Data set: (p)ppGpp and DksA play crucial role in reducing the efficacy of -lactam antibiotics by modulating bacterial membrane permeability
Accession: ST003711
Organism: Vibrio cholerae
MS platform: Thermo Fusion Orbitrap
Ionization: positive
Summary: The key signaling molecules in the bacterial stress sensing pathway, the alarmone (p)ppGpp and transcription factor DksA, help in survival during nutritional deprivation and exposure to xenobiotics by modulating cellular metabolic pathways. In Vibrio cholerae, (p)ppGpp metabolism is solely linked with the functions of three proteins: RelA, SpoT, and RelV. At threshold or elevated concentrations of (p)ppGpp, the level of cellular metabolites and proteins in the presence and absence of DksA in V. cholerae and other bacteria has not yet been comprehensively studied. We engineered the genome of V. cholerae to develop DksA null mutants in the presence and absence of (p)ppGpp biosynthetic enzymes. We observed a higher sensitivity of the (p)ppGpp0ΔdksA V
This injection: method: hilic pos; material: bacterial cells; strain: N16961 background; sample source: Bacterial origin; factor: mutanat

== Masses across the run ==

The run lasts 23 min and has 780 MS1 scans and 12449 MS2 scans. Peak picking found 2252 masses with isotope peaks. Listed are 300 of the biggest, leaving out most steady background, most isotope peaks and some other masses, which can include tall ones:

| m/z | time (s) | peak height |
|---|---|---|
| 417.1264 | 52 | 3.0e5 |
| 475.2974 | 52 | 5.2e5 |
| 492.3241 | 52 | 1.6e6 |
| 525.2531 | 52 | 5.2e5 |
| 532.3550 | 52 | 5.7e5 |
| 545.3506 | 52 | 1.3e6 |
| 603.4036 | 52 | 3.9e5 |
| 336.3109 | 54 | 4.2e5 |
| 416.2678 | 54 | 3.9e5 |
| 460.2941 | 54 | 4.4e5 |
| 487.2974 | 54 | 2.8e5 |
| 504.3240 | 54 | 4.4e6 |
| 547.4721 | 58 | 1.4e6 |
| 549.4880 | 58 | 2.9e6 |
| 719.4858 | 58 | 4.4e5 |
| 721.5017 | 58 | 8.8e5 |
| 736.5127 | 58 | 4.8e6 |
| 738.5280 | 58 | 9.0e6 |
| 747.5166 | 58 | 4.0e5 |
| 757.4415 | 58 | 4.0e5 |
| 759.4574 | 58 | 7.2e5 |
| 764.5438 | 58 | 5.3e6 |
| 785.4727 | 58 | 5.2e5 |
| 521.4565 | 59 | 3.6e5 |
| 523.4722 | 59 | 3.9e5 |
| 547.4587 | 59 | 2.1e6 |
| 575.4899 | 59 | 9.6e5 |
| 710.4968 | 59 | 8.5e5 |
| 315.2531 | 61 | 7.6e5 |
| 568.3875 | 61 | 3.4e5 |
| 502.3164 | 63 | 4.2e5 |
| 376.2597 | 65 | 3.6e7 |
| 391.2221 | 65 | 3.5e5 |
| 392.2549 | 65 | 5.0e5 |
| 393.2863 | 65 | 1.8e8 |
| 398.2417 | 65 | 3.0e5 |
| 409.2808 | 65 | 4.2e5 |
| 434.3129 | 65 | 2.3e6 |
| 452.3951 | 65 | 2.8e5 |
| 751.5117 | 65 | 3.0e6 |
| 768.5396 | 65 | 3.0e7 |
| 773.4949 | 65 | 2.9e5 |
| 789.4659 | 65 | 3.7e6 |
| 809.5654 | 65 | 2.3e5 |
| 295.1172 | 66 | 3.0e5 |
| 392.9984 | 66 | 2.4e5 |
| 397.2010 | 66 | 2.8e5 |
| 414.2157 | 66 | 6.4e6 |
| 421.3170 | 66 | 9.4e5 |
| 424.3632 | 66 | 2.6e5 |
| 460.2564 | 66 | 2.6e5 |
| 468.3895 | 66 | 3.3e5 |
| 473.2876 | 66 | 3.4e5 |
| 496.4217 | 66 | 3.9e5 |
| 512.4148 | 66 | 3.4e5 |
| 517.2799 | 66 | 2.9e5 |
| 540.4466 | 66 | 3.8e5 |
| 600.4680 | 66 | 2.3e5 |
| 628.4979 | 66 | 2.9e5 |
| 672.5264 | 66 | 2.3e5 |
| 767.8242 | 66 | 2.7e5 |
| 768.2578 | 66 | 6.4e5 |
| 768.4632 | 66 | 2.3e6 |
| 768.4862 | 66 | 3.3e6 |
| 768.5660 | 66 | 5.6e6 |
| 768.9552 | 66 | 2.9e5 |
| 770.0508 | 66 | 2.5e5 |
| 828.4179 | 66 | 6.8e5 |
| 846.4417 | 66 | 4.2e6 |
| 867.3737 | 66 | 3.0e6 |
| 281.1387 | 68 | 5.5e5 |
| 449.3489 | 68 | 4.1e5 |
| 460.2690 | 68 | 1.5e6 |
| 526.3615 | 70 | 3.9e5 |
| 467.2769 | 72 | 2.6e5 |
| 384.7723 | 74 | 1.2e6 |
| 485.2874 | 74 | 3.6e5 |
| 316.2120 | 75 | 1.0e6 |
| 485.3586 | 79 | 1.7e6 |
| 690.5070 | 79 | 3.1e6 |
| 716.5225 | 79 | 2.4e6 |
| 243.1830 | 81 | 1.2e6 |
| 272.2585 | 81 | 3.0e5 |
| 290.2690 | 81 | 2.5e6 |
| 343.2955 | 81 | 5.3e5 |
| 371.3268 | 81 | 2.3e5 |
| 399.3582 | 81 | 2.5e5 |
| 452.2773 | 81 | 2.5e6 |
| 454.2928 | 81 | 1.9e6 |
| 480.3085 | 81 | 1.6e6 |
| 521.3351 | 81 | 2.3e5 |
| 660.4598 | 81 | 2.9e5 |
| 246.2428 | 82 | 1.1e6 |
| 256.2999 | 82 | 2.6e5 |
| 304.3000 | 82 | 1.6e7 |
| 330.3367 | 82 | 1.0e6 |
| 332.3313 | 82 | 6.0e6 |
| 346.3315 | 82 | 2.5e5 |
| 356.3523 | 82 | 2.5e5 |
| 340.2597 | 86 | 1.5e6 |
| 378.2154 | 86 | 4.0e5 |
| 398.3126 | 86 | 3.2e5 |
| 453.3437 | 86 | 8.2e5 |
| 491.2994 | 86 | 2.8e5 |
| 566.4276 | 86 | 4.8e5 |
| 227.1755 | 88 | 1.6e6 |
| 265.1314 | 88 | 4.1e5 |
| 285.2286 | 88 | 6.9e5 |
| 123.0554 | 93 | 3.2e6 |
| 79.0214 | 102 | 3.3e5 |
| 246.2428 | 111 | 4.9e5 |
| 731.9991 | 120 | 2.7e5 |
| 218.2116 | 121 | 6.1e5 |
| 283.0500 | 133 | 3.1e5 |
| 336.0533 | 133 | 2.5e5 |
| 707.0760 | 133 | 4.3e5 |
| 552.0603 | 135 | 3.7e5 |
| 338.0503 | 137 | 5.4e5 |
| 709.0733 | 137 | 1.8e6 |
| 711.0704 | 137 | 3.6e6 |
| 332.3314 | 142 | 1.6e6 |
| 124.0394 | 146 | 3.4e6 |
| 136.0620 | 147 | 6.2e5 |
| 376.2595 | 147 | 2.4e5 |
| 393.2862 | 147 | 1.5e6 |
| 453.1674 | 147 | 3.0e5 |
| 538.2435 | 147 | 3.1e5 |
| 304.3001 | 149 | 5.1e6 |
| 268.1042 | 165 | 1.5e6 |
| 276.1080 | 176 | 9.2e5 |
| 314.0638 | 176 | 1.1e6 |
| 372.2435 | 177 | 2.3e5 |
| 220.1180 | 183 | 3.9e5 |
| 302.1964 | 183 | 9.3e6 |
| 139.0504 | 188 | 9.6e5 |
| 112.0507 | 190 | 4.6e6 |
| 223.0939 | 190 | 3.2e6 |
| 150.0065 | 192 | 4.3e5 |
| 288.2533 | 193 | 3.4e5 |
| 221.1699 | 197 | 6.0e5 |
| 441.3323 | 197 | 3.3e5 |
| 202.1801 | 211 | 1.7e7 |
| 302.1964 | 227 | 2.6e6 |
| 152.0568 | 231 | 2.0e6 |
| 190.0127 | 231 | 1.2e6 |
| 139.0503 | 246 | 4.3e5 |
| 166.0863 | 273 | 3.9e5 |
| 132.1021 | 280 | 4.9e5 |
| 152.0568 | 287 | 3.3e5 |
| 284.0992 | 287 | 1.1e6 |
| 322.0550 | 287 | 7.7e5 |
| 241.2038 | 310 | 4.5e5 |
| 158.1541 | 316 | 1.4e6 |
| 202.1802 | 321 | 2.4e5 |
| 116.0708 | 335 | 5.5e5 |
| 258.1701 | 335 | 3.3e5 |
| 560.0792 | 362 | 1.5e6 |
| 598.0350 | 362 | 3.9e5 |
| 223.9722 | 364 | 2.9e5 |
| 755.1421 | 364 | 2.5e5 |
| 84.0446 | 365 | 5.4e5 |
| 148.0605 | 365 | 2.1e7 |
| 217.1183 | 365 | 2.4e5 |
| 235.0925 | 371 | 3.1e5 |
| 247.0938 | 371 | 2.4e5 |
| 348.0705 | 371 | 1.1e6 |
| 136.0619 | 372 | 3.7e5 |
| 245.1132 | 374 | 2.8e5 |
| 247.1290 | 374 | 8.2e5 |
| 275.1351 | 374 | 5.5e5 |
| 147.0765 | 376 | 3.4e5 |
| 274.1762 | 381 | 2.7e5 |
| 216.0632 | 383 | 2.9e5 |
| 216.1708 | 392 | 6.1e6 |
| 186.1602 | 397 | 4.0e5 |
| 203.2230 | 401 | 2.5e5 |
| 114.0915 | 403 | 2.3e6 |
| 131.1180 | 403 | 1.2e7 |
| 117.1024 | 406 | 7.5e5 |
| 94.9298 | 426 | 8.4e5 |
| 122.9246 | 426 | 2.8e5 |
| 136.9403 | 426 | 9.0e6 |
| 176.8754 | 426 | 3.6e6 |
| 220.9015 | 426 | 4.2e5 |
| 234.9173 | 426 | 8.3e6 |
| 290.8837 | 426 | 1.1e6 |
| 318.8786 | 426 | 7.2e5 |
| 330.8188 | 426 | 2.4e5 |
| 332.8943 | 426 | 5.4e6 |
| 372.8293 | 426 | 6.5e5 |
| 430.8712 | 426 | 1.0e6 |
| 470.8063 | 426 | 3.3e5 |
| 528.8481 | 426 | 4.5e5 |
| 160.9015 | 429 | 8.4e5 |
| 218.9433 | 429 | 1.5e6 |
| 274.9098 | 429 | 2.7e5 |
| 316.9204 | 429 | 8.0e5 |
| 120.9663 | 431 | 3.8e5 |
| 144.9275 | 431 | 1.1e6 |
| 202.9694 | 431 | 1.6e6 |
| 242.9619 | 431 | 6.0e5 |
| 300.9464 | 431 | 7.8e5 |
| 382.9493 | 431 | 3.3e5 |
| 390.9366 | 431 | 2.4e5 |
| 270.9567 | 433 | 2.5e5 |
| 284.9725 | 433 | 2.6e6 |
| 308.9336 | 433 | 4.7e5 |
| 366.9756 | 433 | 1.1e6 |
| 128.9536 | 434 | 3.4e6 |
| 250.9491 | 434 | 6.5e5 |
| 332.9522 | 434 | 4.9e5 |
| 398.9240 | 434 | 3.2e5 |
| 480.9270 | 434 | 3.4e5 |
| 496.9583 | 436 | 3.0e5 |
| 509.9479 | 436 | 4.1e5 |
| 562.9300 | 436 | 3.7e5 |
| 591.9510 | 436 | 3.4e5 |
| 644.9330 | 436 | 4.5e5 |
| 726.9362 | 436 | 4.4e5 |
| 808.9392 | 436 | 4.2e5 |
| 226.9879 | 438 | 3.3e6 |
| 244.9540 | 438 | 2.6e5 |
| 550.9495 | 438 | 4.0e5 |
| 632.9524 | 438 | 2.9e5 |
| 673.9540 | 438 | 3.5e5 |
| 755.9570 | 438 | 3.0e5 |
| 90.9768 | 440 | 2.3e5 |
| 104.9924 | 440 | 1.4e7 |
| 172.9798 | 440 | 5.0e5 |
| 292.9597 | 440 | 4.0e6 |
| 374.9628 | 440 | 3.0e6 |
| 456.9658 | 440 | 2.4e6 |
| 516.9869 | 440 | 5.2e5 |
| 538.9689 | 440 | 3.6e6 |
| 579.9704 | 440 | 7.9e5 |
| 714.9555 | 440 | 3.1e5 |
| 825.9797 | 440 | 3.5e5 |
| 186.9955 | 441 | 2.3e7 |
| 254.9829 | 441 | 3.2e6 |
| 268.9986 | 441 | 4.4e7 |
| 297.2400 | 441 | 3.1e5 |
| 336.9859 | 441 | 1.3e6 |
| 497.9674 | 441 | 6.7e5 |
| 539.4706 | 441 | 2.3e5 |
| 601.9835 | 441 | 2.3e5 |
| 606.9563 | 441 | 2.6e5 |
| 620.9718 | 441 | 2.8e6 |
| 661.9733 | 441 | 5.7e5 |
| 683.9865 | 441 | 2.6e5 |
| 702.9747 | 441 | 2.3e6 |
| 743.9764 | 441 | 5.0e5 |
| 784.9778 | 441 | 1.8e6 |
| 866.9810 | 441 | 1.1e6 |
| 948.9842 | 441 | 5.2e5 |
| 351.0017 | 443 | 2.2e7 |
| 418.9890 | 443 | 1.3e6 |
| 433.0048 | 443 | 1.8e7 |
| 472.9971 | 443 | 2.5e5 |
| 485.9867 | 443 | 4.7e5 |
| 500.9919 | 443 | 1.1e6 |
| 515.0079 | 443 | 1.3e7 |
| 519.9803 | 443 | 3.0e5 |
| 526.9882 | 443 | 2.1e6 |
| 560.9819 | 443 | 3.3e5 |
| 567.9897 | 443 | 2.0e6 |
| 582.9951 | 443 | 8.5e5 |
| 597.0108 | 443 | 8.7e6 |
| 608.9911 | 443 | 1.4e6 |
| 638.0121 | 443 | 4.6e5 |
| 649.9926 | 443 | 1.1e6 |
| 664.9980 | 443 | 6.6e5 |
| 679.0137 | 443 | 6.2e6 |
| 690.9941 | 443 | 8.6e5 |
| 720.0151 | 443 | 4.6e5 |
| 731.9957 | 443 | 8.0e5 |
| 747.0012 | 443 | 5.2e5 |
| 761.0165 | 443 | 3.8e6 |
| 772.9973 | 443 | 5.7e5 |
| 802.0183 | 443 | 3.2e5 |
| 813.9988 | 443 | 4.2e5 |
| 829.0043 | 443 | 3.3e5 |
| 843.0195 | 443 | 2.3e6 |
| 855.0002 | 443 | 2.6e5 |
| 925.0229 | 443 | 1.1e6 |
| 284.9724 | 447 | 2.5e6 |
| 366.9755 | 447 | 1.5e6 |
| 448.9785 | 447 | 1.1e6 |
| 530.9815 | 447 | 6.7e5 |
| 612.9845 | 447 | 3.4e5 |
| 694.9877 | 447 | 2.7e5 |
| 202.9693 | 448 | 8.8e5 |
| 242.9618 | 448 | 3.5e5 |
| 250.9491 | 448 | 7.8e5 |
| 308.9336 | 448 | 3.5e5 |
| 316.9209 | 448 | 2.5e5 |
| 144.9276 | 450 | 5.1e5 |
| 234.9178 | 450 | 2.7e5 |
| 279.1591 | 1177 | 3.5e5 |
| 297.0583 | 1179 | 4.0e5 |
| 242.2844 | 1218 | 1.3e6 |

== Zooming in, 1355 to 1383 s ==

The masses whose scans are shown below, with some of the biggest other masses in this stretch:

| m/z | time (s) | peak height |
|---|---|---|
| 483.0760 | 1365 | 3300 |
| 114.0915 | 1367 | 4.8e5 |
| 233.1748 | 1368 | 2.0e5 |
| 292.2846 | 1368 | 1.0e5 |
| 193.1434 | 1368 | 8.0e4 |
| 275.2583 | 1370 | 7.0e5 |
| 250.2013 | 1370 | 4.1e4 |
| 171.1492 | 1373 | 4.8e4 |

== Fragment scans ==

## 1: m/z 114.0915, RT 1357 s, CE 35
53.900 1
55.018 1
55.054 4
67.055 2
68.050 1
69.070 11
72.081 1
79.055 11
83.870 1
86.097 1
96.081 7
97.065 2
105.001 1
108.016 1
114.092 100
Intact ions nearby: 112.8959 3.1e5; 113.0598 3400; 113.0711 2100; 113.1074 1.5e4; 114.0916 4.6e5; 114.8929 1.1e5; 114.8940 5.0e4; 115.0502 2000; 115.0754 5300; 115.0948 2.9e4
Ion formula C6H12NO+; adduct and structure open. (p = 1.00).
Annotated peaks:
  55.018 C3H3O+ loss of C3H9N
  55.054 C4H7+ loss of C2H5NO
  67.055 C5H7+ loss of CH5NO
  68.050 C4H6N+ loss of C2H6O
  69.070 C5H9+ loss of CH3NO
  72.081 C4H10N+ loss of C2H2O
  79.055 C6H7+ loss of H2O + NH3
  86.097 C5H12N+ loss of CO
  96.081 C6H10N+ loss of H2O
  97.065 C6H9O+ loss of NH3
  114.092 precursor

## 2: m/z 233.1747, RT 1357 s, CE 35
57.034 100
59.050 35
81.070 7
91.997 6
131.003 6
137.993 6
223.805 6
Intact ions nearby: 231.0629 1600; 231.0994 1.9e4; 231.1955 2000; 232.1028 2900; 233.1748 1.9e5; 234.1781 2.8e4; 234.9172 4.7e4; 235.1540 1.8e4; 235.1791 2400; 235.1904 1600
Ion formula C12H25O4+; adduct and structure open. (p = 0.98).
Annotated peaks:
  57.034 C3H5O+ loss of C9H20O3
  59.050 C3H7O+ loss of C9H18O3
  81.070 C6H9+
Candidates, with the chance of each:
  C=CCOCC(C)OCC(C)OCC(C)O as [M+H]+: 0.05
  Tetrapropylene glycol, CC(O)COC(C)COC(C)COC(C)CO as [M+H-H2O]+: 0.05
  not listed: 0.90

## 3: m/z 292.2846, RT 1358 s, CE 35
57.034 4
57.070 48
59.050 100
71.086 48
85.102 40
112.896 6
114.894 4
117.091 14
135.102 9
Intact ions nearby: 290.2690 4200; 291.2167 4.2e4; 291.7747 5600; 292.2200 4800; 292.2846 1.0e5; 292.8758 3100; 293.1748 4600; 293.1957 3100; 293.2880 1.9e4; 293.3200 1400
Likely formula C16H34O3 ([M+NH4]+, ion C16H38NO3+). (p = 0.95).
Annotated peaks:
  57.034 C3H5O+
  57.070 C4H9+
  59.050 C3H7O+
  71.086 C5H11+
  85.102 C6H13+
  117.091 C6H13O2+
  135.102 C6H15O3+ loss of C10H23N

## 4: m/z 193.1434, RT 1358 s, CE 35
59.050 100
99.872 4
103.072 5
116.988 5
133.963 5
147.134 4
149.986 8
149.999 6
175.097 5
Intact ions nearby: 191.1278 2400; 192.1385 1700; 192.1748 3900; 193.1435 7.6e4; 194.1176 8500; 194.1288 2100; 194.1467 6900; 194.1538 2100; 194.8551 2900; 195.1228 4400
Ion formula C9H21O4+; adduct and structure open. (p = 0.97).
Annotated peaks:
  59.050 C3H7O+ loss of C6H14O3
Candidates for C9H20O4 [M+H]+, with the chance of each:
  1-[2-(2-ethoxyethoxy)ethoxy]-2-methoxyethane, CCOCCOCCOCCOC: 0.20
  2-methoxy-1-[2-(2-methoxyethoxy)ethoxy]propane, COCCOCCOCC(C)OC: 0.05
  COCCOCCOC(C)(C)CO (in silico): 0.03
  not listed: 0.72

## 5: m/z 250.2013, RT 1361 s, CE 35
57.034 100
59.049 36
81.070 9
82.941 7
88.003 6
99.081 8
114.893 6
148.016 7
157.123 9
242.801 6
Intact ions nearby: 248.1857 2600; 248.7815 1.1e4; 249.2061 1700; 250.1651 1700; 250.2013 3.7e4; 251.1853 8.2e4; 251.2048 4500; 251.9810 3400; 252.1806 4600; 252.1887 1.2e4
Best ion formula, uncertain: C12H28NO4+. (p = 0.67).
Annotated peaks:
  57.034 C3H5O+
  59.049 C3H7O+ loss of C9H21NO3
  81.070 C6H9+
  99.081 C6H11O+
  157.123 C9H17O2+

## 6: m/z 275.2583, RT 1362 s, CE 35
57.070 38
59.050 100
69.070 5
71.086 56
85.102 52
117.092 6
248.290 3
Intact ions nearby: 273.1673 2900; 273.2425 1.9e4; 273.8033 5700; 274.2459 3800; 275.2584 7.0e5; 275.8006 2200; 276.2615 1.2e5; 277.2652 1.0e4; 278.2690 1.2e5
Likely formula C16H34O3 ([M+H]+, ion C16H35O3+). (p = 0.99).
Annotated peaks:
  57.070 C4H9+
  59.050 C3H7O+
  69.070 C5H9+
  71.086 C5H11+
  85.102 C6H13+ loss of C10H22O3
  117.092 C6H13O2+ loss of C10H22O
Candidates for C16H34O3 [M+H]+, with the chance of each:
  1-(1-decoxypropan-2-yloxy)propan-2-ol, CCCCCCCCCCOCC(C)OCC(C)O: 0.11
  CC(C)CCCC(C)CCOCC(C)OCC(C)O (in silico): 0.08
  not listed: 0.81

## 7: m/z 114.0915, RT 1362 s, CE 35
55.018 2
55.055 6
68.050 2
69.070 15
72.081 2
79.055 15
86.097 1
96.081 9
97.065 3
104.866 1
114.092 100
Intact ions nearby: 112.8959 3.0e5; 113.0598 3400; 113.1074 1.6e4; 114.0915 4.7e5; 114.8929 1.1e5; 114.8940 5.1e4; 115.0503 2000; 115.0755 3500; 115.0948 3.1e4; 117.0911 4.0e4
Ion formula C6H12NO+; adduct and structure open. (p = 1.00).
Annotated peaks:
  55.018 C3H3O+ loss of C3H9N
  55.055 C4H7+ loss of C2H5NO
  68.050 C4H6N+ loss of C2H6O
  69.070 C5H9+ loss of CH3NO
  72.081 C4H10N+ loss of C2H2O
  79.055 C6H7+ loss of H2O + NH3
  86.097 C5H12N+ loss of CO
  96.081 C6H10N+ loss of H2O
  97.065 C6H9O+ loss of NH3
  114.092 precursor

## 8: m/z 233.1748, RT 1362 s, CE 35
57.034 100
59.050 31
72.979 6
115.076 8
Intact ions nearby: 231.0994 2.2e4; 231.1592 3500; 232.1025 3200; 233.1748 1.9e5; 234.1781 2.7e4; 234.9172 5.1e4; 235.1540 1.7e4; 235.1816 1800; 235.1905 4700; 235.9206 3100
Likely formula C12H24O4 ([M+H]+, ion C12H25O4+). (p = 0.92).
Annotated peaks:
  57.034 C3H5O+ loss of C9H20O3
  59.050 C3H7O+ loss of C9H18O3
  115.076 C6H11O2+ loss of C6H14O2

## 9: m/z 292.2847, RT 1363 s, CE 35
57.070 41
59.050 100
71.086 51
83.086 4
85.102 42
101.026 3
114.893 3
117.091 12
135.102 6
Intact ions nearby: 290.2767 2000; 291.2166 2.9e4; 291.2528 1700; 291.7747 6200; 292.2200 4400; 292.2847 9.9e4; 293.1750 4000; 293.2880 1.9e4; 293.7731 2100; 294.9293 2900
Likely formula C16H34O3 ([M+NH4]+, ion C16H38NO3+). (p = 0.95).
Annotated peaks:
  57.070 C4H9+
  59.050 C3H7O+
  71.086 C5H11+
  83.086 C6H11+
  85.102 C6H13+
  117.091 C6H13O2+
  135.102 C6H15O3+ loss of C10H23N

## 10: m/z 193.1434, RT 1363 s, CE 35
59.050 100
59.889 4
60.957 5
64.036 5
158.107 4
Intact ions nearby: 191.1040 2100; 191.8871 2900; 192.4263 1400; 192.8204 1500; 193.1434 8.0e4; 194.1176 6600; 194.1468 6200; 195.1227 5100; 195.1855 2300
Ion formula C9H21O4+; adduct and structure open. (p = 0.96).
Annotated peaks:
  59.050 C3H7O+ loss of C6H14O3

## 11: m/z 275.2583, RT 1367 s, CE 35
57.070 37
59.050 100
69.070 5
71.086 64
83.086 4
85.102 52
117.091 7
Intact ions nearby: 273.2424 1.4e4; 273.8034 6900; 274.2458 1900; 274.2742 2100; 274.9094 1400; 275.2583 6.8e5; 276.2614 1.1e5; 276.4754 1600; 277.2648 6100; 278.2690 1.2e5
Likely formula C16H34O3 ([M+H]+, ion C16H35O3+). (p = 0.99).
Annotated peaks:
  57.070 C4H9+
  59.050 C3H7O+
  69.070 C5H9+
  71.086 C5H11+
  85.102 C6H13+ loss of C10H22O3
  117.091 C6H13O2+ loss of C10H22O
Candidates for C16H34O3 [M+H]+, with the chance of each:
  1-(1-decoxypropan-2-yloxy)propan-2-ol, CCCCCCCCCCOCC(C)OCC(C)O: 0.11
  CC(C)CCCC(C)CCOCC(C)OCC(C)O (in silico): 0.08
  not listed: 0.81

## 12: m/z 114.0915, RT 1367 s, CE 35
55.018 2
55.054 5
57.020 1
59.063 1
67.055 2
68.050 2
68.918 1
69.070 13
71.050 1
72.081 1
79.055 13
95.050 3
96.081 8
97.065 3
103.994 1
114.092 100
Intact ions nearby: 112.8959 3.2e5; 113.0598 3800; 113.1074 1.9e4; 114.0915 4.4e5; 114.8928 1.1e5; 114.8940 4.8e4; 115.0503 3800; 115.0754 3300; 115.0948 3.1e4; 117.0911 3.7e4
Ion formula C6H12NO+; adduct and structure open. (p = 1.00).
Annotated peaks:
  55.018 C3H3O+ loss of C3H9N
  55.054 C4H7+ loss of C2H5NO
  67.055 C5H7+ loss of CH5NO
  68.050 C4H6N+ loss of C2H6O
  69.070 C5H9+ loss of CH3NO
  71.050 C4H7O+ loss of C2H5N
  72.081 C4H10N+ loss of C2H2O
  79.055 C6H7+ loss of H2O + NH3
  96.081 C6H10N+ loss of H2O
  97.065 C6H9O+ loss of NH3
  114.092 precursor

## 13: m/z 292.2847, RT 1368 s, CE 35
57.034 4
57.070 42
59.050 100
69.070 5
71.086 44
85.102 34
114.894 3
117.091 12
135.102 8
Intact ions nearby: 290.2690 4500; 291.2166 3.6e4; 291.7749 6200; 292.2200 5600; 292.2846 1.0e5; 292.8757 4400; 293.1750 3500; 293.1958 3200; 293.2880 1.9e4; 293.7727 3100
Likely formula C16H34O3 ([M+NH4]+, ion C16H38NO3+). (p = 0.95).
Annotated peaks:
  57.070 C4H9+
  59.050 C3H7O+
  69.070 C5H9+
  71.086 C5H11+
  85.102 C6H13+
  117.091 C6H13O2+
  135.102 C6H15O3+ loss of C10H23N

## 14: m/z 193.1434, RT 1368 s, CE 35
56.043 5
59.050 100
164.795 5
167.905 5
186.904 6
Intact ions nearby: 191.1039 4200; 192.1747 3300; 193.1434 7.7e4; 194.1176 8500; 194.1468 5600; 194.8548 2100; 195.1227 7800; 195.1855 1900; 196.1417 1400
Ion formula C9H21O4+; adduct and structure open. (p = 0.96).
Annotated peaks:
  59.050 C3H7O+ loss of C6H14O3

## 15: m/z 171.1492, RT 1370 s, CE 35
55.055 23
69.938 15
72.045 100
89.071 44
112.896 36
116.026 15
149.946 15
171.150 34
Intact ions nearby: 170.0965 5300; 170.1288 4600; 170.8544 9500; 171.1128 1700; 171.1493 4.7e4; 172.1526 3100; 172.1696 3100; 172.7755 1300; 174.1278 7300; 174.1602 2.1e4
Likely formula C9H18N2O ([M+H]+, ion C9H19N2O+). (p = 0.94).
Annotated peaks:
  55.055 C4H7+ loss of C5H12N2O
  72.045 C3H6NO+ loss of C6H13N
  89.071 C3H9N2O+ loss of C6H10
  171.150 precursor
Candidates for C9H18N2O [M+H]+, with the chance of each:
  3-Cyclohexyl-1,1-dimethylurea, CN(C)C(=O)NC1CCCCC1: 0.25
  not listed: 0.75

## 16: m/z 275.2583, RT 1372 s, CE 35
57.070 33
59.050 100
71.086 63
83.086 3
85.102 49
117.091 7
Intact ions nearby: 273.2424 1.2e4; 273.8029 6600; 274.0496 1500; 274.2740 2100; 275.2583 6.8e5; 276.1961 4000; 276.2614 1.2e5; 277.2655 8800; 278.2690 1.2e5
Likely formula C16H34O3 ([M+H]+, ion C16H35O3+). (p = 0.99).
Annotated peaks:
  57.070 C4H9+
  59.050 C3H7O+
  71.086 C5H11+
  85.102 C6H13+ loss of C10H22O3
  117.091 C6H13O2+ loss of C10H22O
Candidates for C16H34O3 [M+H]+, with the chance of each:
  1-(1-decoxypropan-2-yloxy)propan-2-ol, CCCCCCCCCCOCC(C)OCC(C)O: 0.11
  CC(C)CCCC(C)CCOCC(C)OCC(C)O (in silico): 0.08
  not listed: 0.81

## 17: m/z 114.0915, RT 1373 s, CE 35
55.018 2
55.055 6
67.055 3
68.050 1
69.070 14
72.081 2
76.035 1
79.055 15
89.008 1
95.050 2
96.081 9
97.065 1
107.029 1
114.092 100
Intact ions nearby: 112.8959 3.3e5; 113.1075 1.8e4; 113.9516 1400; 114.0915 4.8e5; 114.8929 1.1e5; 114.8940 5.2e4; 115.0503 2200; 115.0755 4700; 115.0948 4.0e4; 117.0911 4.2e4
Ion formula C6H12NO+; adduct and structure open. (p = 1.00).
Annotated peaks:
  55.018 C3H3O+ loss of C3H9N
  55.055 C4H7+ loss of C2H5NO
  67.055 C5H7+ loss of CH5NO
  68.050 C4H6N+ loss of C2H6O
  69.070 C5H9+ loss of CH3NO
  72.081 C4H10N+ loss of C2H2O
  79.055 C6H7+ loss of H2O + NH3
  96.081 C6H10N+ loss of H2O
  97.065 C6H9O+ loss of NH3
  114.092 precursor

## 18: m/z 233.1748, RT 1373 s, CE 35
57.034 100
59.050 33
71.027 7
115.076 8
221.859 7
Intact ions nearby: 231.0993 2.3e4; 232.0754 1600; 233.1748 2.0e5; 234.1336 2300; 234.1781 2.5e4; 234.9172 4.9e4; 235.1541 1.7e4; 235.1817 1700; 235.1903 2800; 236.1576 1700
Likely formula C12H24O4 ([M+H]+, ion C12H25O4+). (p = 0.92).
Annotated peaks:
  57.034 C3H5O+ loss of C9H20O3
  59.050 C3H7O+ loss of C9H18O3
  115.076 C6H11O2+ loss of C6H14O2

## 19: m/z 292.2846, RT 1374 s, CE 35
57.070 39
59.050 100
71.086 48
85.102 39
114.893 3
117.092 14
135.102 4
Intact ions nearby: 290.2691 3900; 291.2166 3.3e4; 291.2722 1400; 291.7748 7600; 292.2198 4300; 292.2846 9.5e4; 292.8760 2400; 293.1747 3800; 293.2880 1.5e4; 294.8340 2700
Likely formula C16H34O3 ([M+NH4]+, ion C16H38NO3+). (p = 0.95).
Annotated peaks:
  57.070 C4H9+
  59.050 C3H7O+
  71.086 C5H11+
  85.102 C6H13+
  117.092 C6H13O2+

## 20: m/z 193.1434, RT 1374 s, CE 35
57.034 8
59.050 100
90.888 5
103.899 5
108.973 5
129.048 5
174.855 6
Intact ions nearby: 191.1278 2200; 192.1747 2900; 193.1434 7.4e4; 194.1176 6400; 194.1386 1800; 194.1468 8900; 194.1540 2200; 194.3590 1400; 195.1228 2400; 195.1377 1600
Ion formula C9H21O4+; adduct and structure open. (p = 0.95).
Annotated peaks:
  57.034 C3H5O+
  59.050 C3H7O+ loss of C6H14O3
Candidates for C9H20O4 [M+H]+, with the chance of each:
  2-[2-(2-hydroxypropoxy)propoxy]propan-1-ol, CC(O)COC(C)COC(C)CO: 0.25
  CC(CO)OCCCOCCCO (in silico): 0.04
  CCOCCC(OCC)OCCO (in silico): 0.03
  not listed: 0.68

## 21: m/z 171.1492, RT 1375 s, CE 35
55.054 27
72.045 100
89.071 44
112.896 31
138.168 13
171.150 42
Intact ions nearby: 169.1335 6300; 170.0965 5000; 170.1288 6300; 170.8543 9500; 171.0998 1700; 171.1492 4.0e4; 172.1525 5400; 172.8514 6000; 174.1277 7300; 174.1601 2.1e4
Likely formula C9H18N2O ([M+H]+, ion C9H19N2O+). (p = 0.95).
Annotated peaks:
  55.054 C4H7+ loss of C5H12N2O
  72.045 C3H6NO+ loss of C6H13N
  89.071 C3H9N2O+ loss of C6H10
  171.150 precursor
Candidates for C9H18N2O [M+H]+, with the chance of each:
  3-Cyclohexyl-1,1-dimethylurea, CN(C)C(=O)NC1CCCCC1: 0.25
  not listed: 0.75

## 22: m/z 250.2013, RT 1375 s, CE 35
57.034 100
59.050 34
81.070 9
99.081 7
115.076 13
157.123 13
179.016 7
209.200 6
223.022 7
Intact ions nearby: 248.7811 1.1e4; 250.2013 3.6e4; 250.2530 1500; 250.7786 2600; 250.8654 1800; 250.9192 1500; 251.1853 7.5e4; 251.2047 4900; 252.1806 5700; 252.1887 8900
Best ion formula, uncertain: C12H28NO4+. (p = 0.82). Likely class: Organooxygen compounds.
Annotated peaks:
  57.034 C3H5O+
  59.050 C3H7O+ loss of C9H21NO3
  81.070 C6H9+
  99.081 C6H11O+
  115.076 C6H11O2+
  157.123 C9H17O2+

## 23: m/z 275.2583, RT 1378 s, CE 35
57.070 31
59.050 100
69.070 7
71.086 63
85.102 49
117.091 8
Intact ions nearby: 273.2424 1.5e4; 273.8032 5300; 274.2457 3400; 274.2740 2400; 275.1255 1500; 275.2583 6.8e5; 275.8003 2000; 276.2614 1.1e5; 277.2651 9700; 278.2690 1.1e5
Likely formula C16H34O3 ([M+H]+, ion C16H35O3+). (p = 0.99).
Annotated peaks:
  57.070 C4H9+
  59.050 C3H7O+
  69.070 C5H9+
  71.086 C5H11+
  85.102 C6H13+ loss of C10H22O3
  117.091 C6H13O2+ loss of C10H22O
Candidates for C16H34O3 [M+H]+, with the chance of each:
  1-(1-decoxypropan-2-yloxy)propan-2-ol, CCCCCCCCCCOCC(C)OCC(C)O: 0.11
  CC(C)CCCC(C)CCOCC(C)OCC(C)O (in silico): 0.08
  not listed: 0.81

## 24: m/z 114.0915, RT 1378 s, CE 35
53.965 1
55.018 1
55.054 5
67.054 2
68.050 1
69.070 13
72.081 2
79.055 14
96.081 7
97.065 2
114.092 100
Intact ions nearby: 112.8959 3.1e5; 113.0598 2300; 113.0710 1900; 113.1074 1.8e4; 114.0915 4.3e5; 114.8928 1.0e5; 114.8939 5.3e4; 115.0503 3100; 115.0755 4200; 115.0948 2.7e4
Ion formula C6H12NO+; adduct and structure open. (p = 1.00).
Annotated peaks:
  55.018 C3H3O+ loss of C3H9N
  55.054 C4H7+ loss of C2H5NO
  67.054 C5H7+ loss of CH5NO
  68.050 C4H6N+ loss of C2H6O
  69.070 C5H9+ loss of CH3NO
  72.081 C4H10N+ loss of C2H2O
  79.055 C6H7+ loss of H2O + NH3
  96.081 C6H10N+ loss of H2O
  97.065 C6H9O+ loss of NH3
  114.092 precursor

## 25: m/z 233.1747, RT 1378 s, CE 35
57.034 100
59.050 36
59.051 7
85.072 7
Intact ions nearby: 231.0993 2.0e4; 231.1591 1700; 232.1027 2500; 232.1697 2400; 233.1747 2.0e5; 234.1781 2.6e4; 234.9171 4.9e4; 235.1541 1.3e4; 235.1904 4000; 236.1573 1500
Ion formula C12H25O4+; adduct and structure open. (p = 0.99).
Annotated peaks:
  57.034 C3H5O+ loss of C9H20O3
  59.050 C3H7O+ loss of C9H18O3

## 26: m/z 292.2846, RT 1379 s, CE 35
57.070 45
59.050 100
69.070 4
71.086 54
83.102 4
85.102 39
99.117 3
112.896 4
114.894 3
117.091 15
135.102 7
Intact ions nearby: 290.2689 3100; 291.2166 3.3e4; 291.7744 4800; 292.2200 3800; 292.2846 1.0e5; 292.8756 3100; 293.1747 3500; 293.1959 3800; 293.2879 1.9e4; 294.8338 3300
Likely formula C16H34O3 ([M+NH4]+, ion C16H38NO3+). (p = 0.95).
Annotated peaks:
  57.070 C4H9+
  59.050 C3H7O+
  71.086 C5H11+
  85.102 C6H13+
  117.091 C6H13O2+
  135.102 C6H15O3+ loss of C10H23N

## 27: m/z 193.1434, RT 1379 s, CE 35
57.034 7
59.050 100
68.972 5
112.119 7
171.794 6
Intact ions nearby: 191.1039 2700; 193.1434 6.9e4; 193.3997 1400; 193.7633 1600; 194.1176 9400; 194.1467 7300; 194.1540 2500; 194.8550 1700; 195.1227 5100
Ion formula C9H21O4+; adduct and structure open. (p = 0.98).
Annotated peaks:
  57.034 C3H5O+
  59.050 C3H7O+ loss of C6H14O3

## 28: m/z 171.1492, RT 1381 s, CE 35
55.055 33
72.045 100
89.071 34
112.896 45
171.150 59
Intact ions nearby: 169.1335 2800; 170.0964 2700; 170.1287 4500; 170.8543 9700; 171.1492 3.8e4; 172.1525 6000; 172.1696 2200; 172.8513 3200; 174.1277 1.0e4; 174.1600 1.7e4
Likely formula C9H18N2O ([M+H]+, ion C9H19N2O+). (p = 0.95).
Annotated peaks:
  55.055 C4H7+ loss of C5H12N2O
  72.045 C3H6NO+ loss of C6H13N
  89.071 C3H9N2O+ loss of C6H10
  171.150 precursor
Candidates for C9H18N2O [M+H]+, with the chance of each:
  3-Cyclohexyl-1,1-dimethylurea, CN(C)C(=O)NC1CCCCC1: 0.25
  not listed: 0.75

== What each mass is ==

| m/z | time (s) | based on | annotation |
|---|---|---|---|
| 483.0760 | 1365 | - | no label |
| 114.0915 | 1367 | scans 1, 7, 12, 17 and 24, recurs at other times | C6H12NO+ (perhaps background, or a peak's tail) |
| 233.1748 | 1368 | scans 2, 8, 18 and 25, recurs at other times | probably C12H24O4 [M+H]+ (perhaps background, or a peak's tail) |
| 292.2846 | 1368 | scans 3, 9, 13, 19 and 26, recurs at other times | probably C16H34O3 [M+NH4]+ (perhaps background, or a peak's tail) |
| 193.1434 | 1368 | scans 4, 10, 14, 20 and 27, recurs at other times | C9H21O4+ (perhaps background, or a peak's tail) |
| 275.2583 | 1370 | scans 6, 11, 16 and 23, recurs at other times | probably C16H34O3 [M+H]+ (perhaps background, or a peak's tail) |
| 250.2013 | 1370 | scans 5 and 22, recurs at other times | tentatively C12H28NO4+ (perhaps background, or a peak's tail) |
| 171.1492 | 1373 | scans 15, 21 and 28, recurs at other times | probably C9H18N2O [M+H]+ (perhaps background, or a peak's tail) |